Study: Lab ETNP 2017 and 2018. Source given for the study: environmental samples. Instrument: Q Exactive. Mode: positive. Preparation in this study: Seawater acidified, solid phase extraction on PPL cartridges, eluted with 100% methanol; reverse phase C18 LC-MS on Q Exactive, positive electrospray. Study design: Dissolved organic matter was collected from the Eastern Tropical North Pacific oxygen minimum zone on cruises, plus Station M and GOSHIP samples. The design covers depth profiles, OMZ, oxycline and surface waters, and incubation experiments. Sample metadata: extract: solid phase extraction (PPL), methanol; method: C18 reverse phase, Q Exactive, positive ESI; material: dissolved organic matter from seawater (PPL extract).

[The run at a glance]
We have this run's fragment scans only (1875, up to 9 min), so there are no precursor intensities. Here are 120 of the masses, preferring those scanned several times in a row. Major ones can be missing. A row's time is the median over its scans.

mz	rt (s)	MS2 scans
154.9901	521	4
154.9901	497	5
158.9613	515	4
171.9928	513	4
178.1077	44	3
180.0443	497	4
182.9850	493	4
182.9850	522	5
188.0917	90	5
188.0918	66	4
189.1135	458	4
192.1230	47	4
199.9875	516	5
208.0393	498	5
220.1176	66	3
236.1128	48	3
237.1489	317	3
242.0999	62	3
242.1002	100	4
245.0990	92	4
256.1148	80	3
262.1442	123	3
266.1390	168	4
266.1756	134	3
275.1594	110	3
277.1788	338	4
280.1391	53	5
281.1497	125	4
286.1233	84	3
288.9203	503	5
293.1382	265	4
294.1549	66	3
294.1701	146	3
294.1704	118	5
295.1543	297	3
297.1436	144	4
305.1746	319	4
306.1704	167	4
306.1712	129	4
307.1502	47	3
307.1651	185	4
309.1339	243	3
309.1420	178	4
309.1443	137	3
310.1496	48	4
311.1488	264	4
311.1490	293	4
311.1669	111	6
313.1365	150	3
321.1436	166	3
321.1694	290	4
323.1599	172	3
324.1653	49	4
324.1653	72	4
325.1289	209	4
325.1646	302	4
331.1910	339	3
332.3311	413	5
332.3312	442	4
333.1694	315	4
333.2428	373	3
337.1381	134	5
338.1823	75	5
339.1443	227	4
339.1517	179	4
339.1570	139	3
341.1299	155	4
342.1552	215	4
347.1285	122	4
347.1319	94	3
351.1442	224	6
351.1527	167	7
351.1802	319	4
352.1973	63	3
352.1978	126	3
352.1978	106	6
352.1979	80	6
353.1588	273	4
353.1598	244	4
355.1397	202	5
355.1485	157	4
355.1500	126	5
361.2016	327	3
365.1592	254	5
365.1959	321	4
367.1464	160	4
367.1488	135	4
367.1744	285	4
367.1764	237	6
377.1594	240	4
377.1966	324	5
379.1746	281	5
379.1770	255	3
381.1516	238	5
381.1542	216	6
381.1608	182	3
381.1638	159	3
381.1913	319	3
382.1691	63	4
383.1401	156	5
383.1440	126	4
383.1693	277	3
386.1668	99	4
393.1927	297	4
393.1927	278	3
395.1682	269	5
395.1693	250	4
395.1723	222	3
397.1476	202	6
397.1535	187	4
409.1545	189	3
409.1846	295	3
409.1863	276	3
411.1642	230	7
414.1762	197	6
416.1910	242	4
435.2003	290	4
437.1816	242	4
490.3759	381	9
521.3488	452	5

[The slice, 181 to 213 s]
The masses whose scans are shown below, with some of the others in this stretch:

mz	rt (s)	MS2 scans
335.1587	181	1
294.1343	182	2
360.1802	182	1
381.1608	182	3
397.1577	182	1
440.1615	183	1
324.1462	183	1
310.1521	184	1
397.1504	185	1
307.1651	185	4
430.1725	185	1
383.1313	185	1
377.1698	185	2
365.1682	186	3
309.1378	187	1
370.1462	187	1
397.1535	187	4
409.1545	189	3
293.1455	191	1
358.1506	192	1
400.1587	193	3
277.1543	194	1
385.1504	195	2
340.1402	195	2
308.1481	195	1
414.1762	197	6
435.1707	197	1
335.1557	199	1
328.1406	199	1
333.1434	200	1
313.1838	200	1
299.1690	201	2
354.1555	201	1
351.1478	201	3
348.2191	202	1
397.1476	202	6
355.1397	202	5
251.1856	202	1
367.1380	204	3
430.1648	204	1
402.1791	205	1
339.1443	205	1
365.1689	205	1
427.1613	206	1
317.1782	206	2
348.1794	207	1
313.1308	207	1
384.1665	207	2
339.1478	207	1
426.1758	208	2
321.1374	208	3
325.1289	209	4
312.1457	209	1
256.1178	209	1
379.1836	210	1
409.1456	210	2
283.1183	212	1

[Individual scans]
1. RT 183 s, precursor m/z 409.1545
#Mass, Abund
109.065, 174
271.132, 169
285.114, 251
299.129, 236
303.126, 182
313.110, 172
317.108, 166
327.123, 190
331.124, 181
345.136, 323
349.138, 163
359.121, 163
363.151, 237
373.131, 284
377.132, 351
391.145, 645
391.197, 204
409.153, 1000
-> Likely calcium adduct ion: CaC16H32NO6Cl+. Estimated probability 0.66.

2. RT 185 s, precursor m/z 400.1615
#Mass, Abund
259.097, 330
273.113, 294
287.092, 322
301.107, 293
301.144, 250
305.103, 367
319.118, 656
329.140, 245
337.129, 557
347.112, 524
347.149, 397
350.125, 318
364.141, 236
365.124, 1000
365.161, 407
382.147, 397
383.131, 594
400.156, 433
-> The ion is C18H26NO9+. Estimated probability 1.00.
Fragment ions: 259.097 C15H15O4+; 273.113 C16H17O4+; 287.092 C16H15O5+; 301.107 C17H17O5+; 305.103 C16H17O6+; 319.118 C17H19O6+; 337.129 C17H21O7+ (CH5NO2 lost); 347.112 C18H19O7+ (2 H2O + NH3 lost); 350.125 C17H20NO7+; 365.124 C18H21O8+ (H2O + NH3 lost); 400.156 C18H26NO9+ precursor

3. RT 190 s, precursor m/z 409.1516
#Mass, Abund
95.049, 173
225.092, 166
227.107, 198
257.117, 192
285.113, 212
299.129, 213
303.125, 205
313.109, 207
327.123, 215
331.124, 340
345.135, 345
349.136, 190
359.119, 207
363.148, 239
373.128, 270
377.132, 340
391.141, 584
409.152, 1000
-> C20H25O9+; most likely C20H24O9 as [M+H]+. No structure assigned. Estimated probability 0.89.
Fragment ions: 95.049 C6H7O+; 225.092 C15H13O2+; 227.107 C15H15O2+; 257.117 C16H17O3+; 285.113 C17H17O4+; 327.123 C19H19O5+; 373.128 C20H21O7+ (2 H2O lost); 409.152 C20H25O9+ precursor

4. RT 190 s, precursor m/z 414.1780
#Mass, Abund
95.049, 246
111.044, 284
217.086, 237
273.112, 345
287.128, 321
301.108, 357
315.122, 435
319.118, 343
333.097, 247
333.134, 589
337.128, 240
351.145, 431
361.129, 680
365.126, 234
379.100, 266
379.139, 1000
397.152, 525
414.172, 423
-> C19H28NO9+; most likely C19H24O9 as [M+NH4]+. No structure assigned. Estimated probability 0.95.
Fragment ions: 95.049 C6H7O+; 111.044 C6H7O2+; 217.086 C13H13O3+; 273.112 C16H17O4+; 287.128 C17H19O4+; 301.108 C17H17O5+; 315.122 C18H19O5+; 319.118 C17H19O6+; 333.097 C17H17O7+; 333.134 C18H21O6+; 337.128 C17H21O7+ (C2H7NO2 lost); 351.145 C18H23O7+ (CH5NO2 lost); 361.129 C19H21O7+ (2 H2O + NH3 lost); 379.139 C19H23O8+ (H2O + NH3 lost); 414.172 C19H28NO9+ precursor

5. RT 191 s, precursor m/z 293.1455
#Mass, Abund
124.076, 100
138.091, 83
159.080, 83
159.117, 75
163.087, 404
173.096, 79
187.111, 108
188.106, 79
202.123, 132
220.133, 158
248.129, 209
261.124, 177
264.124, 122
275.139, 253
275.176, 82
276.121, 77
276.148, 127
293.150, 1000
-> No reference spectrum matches. No formula scored well. Low-mass fragments fit 138.091 C8H12NO+, 124.076 C7H10NO+.

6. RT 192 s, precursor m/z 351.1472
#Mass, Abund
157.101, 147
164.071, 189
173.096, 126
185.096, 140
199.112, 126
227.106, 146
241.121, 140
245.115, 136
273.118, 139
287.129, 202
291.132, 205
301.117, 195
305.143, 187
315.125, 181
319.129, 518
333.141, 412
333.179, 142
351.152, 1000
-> Likely calcium adduct ion: CaC12H29N3O4S+. Estimated probability 0.58.

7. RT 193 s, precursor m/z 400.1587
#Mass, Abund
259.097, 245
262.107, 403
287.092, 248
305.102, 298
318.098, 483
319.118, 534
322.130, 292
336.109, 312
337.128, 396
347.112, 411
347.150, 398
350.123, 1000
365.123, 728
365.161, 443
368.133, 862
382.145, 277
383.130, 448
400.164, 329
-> Best ion formula, uncertain: C18H26NO9+. Estimated probability 0.81.
Fragment ions: 259.097 C15H15O4+; 262.107 C14H16NO4+; 287.092 C16H15O5+; 305.102 C16H17O6+; 318.098 C16H16NO6+; 319.118 C17H19O6+; 336.109 C16H18NO7+; 337.128 C17H21O7+ (CH5NO2 lost); 347.112 C18H19O7+ (2 H2O + NH3 lost); 350.123 C17H20NO7+; 365.123 C18H21O8+ (H2O + NH3 lost); 368.133 C17H22NO8+ (CH4O lost); 400.164 C18H26NO9+ precursor

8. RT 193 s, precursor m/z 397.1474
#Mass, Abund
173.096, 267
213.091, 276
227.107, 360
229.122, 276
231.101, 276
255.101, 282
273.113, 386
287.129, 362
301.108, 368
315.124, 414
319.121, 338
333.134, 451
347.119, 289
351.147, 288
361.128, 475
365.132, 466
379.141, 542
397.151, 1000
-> C19H25O9+; most likely C19H24O9 as [M+H]+. No structure assigned. Estimated probability 0.96.
Fragment ions: 173.096 C12H13O+; 213.091 C14H13O2+; 227.107 C15H15O2+; 229.122 C15H17O2+; 231.101 C14H15O3+; 255.101 C16H15O3+; 273.113 C16H17O4+; 287.129 C17H19O4+; 301.108 C17H17O5+; 315.124 C18H19O5+; 333.134 C18H21O6+ (CH2O2 + H2O lost); 361.128 C19H21O7+ (2 H2O lost); 397.151 C19H25O9+ precursor

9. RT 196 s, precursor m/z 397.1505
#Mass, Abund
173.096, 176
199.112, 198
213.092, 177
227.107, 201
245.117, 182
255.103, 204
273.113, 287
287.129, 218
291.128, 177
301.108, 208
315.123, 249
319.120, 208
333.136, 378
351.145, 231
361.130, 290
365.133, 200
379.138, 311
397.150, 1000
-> C19H25O9+; most likely C19H24O9 as [M+H]+. No structure assigned. Estimated probability 0.93.
Fragment ions: 173.096 C12H13O+; 199.112 C14H15O+; 213.092 C14H13O2+; 227.107 C15H15O2+; 245.117 C15H17O3+; 273.113 C16H17O4+; 287.129 C17H19O4+; 301.108 C17H17O5+; 315.123 C18H19O5+; 351.145 C18H23O7+ (CH2O2 lost); 379.138 C19H23O8+ (H2O lost); 397.150 C19H25O9+ precursor

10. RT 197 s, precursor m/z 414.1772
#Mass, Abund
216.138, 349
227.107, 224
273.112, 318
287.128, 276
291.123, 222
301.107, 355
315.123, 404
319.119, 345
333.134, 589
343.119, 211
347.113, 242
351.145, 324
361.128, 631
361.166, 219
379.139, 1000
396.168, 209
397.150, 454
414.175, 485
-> The ion is C19H28NO9+. Estimated probability 1.00.
Fragment ions: 216.138 C14H18NO+; 227.107 C15H15O2+; 273.112 C16H17O4+; 287.128 C17H19O4+; 291.123 C16H19O5+; 301.107 C17H17O5+; 315.123 C18H19O5+; 319.119 C17H19O6+; 333.134 C18H21O6+; 347.113 C18H19O7+; 351.145 C18H23O7+ (CH5NO2 lost); 361.128 C19H21O7+ (2 H2O + NH3 lost); 379.139 C19H23O8+ (H2O + NH3 lost); 397.150 C19H25O9+ (NH3 lost); 414.175 C19H28NO9+ precursor

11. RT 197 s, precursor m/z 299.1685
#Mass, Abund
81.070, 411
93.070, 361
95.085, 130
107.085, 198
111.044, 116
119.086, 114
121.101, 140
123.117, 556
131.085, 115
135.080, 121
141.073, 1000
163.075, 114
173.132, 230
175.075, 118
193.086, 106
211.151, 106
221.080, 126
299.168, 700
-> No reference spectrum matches. Ranked ion formulas (unconfirmed): C16H27O3S+ 0.16. Low-mass fragments fit 135.080 C9H11O+, 123.117 C9H15+, 121.101 C9H13+, 119.086 C9H11+, 111.044 C6H7O2+, 107.085 C8H11+, 95.085 C7H11+, 93.070 C7H9+, 81.070 C6H9+.

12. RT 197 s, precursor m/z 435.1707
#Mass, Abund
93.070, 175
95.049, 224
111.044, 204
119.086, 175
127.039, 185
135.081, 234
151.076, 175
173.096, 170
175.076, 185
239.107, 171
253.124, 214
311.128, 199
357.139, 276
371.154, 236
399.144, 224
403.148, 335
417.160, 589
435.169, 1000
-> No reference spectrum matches. No formula scored well. Precursor loses H2O to 417.160, CH2O2 + H2O to 371.154. Low-mass fragments fit 151.076 C9H11O2+, 135.081 C9H11O+, 127.039 C6H7O3+, 119.086 C9H11+, 111.044 C6H7O2+, 95.049 C6H7O+, 93.070 C7H9+.

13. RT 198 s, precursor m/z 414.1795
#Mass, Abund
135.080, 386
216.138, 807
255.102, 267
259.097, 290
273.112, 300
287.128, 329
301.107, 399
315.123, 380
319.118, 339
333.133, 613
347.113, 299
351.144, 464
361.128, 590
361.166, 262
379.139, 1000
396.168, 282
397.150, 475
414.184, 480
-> Likely metal adduct ion. Estimated probability 0.74.

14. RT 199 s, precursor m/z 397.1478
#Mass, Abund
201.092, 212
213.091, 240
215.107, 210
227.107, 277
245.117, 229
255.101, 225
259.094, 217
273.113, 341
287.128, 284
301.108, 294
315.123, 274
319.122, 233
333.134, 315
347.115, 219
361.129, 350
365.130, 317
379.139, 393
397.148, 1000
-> C19H25O9+; most likely C19H24O9 as [M+H]+. No structure assigned. Estimated probability 0.95.
Fragment ions: 201.092 C13H13O2+; 213.091 C14H13O2+; 215.107 C14H15O2+; 227.107 C15H15O2+; 245.117 C15H17O3+; 255.101 C16H15O3+; 273.113 C16H17O4+; 287.128 C17H19O4+; 301.108 C17H17O5+; 315.123 C18H19O5+; 333.134 C18H21O6+ (CH2O2 + H2O lost); 361.129 C19H21O7+ (2 H2O lost); 379.139 C19H23O8+ (H2O lost); 397.148 C19H25O9+ precursor

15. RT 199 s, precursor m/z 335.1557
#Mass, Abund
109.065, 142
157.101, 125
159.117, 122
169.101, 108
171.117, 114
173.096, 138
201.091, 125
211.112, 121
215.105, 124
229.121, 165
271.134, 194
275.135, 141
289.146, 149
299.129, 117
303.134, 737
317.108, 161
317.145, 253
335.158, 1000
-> Likely calcium adduct ion: CaC12H29N3O3S+. Estimated probability 0.56.

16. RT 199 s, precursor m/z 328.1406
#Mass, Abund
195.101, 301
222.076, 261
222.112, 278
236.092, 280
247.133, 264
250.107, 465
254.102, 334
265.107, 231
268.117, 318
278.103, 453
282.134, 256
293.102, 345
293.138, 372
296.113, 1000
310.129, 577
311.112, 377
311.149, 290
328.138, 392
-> C15H22NO7+; most likely C15H21NO7 as [M+H]+. No structure assigned. Estimated probability 0.89.
Fragment ions: 195.101 C11H15O3+; 222.076 C11H12NO4+; 222.112 C12H16NO3+; 236.092 C12H14NO4+ (C3H8O3 lost); 250.107 C13H16NO4+ (C2H6O3 lost); 254.102 C12H16NO5+ (C3H6O2 lost); 265.107 C14H17O5+ (CH5NO2 lost); 268.117 C13H18NO5+ (C2H4O2 lost); 278.103 C14H16NO5+; 282.134 C14H20NO5+ (CH2O2 lost); 293.102 C15H17O6+ (H2O + NH3 lost); 296.113 C14H18NO6+ (CH4O lost); 310.129 C15H20NO6+ (H2O lost); 311.112 C15H19O7+ (NH3 lost); 328.138 C15H22NO7+ precursor

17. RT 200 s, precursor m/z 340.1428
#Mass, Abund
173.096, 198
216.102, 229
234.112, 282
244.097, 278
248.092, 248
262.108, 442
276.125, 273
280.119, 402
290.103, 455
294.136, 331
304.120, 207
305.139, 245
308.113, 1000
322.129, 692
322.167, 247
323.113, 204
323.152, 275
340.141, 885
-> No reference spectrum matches. No formula scored well.

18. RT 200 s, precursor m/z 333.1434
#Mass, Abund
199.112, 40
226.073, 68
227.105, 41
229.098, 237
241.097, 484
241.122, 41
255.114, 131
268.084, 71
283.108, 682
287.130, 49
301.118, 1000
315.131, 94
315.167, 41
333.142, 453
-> C17H21N2O5+; most likely C17H20N2O5 as [M+H]+. No structure assigned. Estimated probability 0.89.
Fragment ions: 199.112 C14H15O+; 229.098 C13H13N2O2+; 241.097 C14H13N2O2+ (C3H8O3 lost); 241.122 C16H17O2+ (CH4N2O3 lost); 283.108 C16H15N2O3+; 301.118 C16H17N2O4+ (CH4O lost); 333.142 C17H21N2O5+ precursor

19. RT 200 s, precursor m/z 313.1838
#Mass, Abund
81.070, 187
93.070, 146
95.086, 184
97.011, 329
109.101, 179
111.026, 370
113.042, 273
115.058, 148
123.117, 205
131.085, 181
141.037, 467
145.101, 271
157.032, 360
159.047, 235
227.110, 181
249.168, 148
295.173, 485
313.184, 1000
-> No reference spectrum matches. Ranked ion formulas (unconfirmed): C17H29O3S+ 0.82. Under C17H29O3S+: peaks explained: 295.173 C17H27O2S+, 249.168 C16H25S+, 227.110 C12H19O2S+, 159.047 C7H11O2S+, 157.032 C7H9O2S+, 145.101 C11H13+, 141.037 C7H9OS+, 131.085 C10H11+, 123.117 C9H15+, 115.058 C6H11S+, 113.042 C6H9S+, 111.026 C6H7S+, 109.101 C8H13+, 97.011 C5H5S+, 95.086 C7H11+, 93.070 C7H9+, 81.070 C6H9+. Precursor loses H2O to 295.173, CH2O2 + H2O to 249.168.

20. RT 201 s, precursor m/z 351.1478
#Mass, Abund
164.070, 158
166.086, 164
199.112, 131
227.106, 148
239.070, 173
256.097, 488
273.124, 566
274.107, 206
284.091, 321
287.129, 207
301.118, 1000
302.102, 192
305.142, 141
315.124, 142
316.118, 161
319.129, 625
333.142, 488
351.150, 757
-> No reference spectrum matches. No formula scored well. Precursor loses CH2O2 to 305.142.

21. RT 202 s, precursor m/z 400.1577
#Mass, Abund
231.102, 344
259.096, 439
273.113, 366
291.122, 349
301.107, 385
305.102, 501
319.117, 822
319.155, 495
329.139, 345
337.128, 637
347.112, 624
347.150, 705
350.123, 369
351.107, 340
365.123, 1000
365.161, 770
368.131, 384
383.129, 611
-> The ion is C18H26NO9+. Estimated probability 1.00.
Fragment ions: 231.102 C14H15O3+; 259.096 C15H15O4+; 273.113 C16H17O4+; 291.122 C16H19O5+; 301.107 C17H17O5+; 305.102 C16H17O6+; 319.117 C17H19O6+; 337.128 C17H21O7+ (CH5NO2 lost); 347.112 C18H19O7+ (2 H2O + NH3 lost); 350.123 C17H20NO7+; 351.107 C17H19O8+; 365.123 C18H21O8+ (H2O + NH3 lost)

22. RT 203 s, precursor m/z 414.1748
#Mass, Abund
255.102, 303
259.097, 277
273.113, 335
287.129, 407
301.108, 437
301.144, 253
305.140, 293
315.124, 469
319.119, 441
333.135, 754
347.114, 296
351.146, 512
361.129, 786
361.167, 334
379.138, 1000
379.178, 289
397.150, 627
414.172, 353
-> The ion is C19H28NO9+. Estimated probability 1.00.
Fragment ions: 255.102 C16H15O3+; 287.129 C17H19O4+; 301.108 C17H17O5+; 301.144 C18H21O4+; 305.140 C17H21O5+; 315.124 C18H19O5+; 333.135 C18H21O6+; 347.114 C18H19O7+; 361.129 C19H21O7+ (2 H2O + NH3 lost); 379.138 C19H23O8+ (H2O + NH3 lost); 397.150 C19H25O9+ (NH3 lost); 414.172 C19H28NO9+ precursor

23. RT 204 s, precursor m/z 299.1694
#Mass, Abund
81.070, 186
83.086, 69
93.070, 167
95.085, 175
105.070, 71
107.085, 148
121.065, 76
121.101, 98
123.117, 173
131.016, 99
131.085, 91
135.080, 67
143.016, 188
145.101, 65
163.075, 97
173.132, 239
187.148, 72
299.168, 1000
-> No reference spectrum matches. No formula scored well. Low-mass fragments fit 135.080 C9H11O+, 121.101 C9H13+, 107.085 C8H11+, 105.070 C8H9+, 95.085 C7H11+, 93.070 C7H9+, 83.086 C6H11+, 81.070 C6H9+.

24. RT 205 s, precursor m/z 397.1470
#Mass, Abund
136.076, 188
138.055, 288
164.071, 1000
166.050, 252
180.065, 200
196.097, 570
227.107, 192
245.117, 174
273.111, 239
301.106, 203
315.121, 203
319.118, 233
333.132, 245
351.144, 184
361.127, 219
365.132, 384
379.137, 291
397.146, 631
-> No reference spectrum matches. No formula scored well. Precursor loses H2O to 379.137, 2 H2O to 361.127. Low-mass fragments fit 138.055 C7H8NO2+, 136.076 C8H10NO+. Possible markers: 136.076 (tyrosine immonium).

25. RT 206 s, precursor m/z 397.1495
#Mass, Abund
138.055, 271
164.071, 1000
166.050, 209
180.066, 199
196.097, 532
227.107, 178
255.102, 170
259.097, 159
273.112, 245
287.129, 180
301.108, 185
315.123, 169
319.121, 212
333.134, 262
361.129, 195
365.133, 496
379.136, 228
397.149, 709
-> C19H25O9+; most likely C19H24O9 as [M+H]+. No structure assigned. Estimated probability 0.94.
Fragment ions: 227.107 C15H15O2+; 255.102 C16H15O3+; 259.097 C15H15O4+; 273.112 C16H17O4+; 287.129 C17H19O4+; 301.108 C17H17O5+; 315.123 C18H19O5+; 333.134 C18H21O6+ (CH2O2 + H2O lost); 361.129 C19H21O7+ (2 H2O lost); 397.149 C19H25O9+ precursor

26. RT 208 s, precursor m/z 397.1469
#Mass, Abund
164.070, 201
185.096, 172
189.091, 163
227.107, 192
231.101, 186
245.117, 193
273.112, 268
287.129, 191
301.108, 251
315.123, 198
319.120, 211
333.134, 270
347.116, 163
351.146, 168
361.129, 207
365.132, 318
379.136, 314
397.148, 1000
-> C19H25O9+; most likely C19H24O9 as [M+H]+. No structure assigned. Estimated probability 0.93.
Fragment ions: 185.096 C13H13O+; 189.091 C12H13O2+; 227.107 C15H15O2+; 231.101 C14H15O3+; 245.117 C15H17O3+; 273.112 C16H17O4+; 287.129 C17H19O4+; 301.108 C17H17O5+; 315.123 C18H19O5+; 333.134 C18H21O6+ (CH2O2 + H2O lost); 361.129 C19H21O7+ (2 H2O lost); 397.148 C19H25O9+ precursor

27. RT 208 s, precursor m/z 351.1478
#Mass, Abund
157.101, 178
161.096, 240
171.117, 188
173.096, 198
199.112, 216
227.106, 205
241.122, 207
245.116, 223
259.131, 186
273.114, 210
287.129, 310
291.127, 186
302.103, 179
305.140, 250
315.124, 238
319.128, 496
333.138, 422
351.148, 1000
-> Likely calcium adduct ion: CaC12H29N3O4S+. Estimated probability 0.58.

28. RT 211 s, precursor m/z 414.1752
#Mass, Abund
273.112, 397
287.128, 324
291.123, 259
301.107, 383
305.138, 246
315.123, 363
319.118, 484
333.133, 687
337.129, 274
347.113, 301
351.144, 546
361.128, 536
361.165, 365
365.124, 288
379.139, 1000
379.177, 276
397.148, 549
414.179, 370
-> C19H28NO9+; most likely C19H24O9 as [M+NH4]+. No structure assigned. Estimated probability 0.95.
Fragment ions: 273.112 C16H17O4+; 287.128 C17H19O4+; 291.123 C16H19O5+; 301.107 C17H17O5+; 305.138 C17H21O5+; 315.123 C18H19O5+; 319.118 C17H19O6+; 333.133 C18H21O6+; 337.129 C17H21O7+ (C2H7NO2 lost); 347.113 C18H19O7+; 351.144 C18H23O7+ (CH5NO2 lost); 361.128 C19H21O7+ (2 H2O + NH3 lost); 365.124 C18H21O8+; 379.139 C19H23O8+ (H2O + NH3 lost); 414.179 C19H28NO9+ precursor

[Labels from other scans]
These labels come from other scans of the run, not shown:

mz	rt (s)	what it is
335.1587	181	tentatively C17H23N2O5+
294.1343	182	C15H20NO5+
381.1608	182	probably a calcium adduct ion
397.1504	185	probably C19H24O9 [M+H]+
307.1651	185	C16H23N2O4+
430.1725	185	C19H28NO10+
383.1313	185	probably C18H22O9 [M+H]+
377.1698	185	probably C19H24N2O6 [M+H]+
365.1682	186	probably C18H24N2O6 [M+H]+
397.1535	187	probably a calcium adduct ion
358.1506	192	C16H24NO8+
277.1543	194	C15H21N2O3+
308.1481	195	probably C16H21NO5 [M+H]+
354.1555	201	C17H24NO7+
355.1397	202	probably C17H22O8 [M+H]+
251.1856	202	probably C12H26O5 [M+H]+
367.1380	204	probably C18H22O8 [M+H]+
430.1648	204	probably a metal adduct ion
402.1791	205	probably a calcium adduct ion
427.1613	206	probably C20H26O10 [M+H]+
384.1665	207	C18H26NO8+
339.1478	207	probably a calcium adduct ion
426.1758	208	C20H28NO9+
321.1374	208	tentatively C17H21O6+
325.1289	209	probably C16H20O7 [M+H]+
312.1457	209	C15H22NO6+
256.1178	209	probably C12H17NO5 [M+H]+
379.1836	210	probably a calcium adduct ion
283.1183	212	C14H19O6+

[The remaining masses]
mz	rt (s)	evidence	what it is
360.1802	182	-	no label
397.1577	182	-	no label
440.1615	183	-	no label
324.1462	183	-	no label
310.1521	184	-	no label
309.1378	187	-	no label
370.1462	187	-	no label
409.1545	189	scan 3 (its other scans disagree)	probably C20H24O9 [M+H]+
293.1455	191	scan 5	no label
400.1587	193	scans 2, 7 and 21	C18H26NO9+
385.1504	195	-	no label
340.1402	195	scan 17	no label
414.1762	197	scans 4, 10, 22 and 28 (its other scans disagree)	probably C19H24O9 [M+NH4]+
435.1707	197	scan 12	no label
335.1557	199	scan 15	probably a calcium adduct ion
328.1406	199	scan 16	probably C15H21NO7 [M+H]+
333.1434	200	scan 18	probably C17H20N2O5 [M+H]+
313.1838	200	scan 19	no label
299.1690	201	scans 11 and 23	no label
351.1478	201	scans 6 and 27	probably a calcium adduct ion
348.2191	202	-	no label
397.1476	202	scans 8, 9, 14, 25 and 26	probably C19H24O9 [M+H]+
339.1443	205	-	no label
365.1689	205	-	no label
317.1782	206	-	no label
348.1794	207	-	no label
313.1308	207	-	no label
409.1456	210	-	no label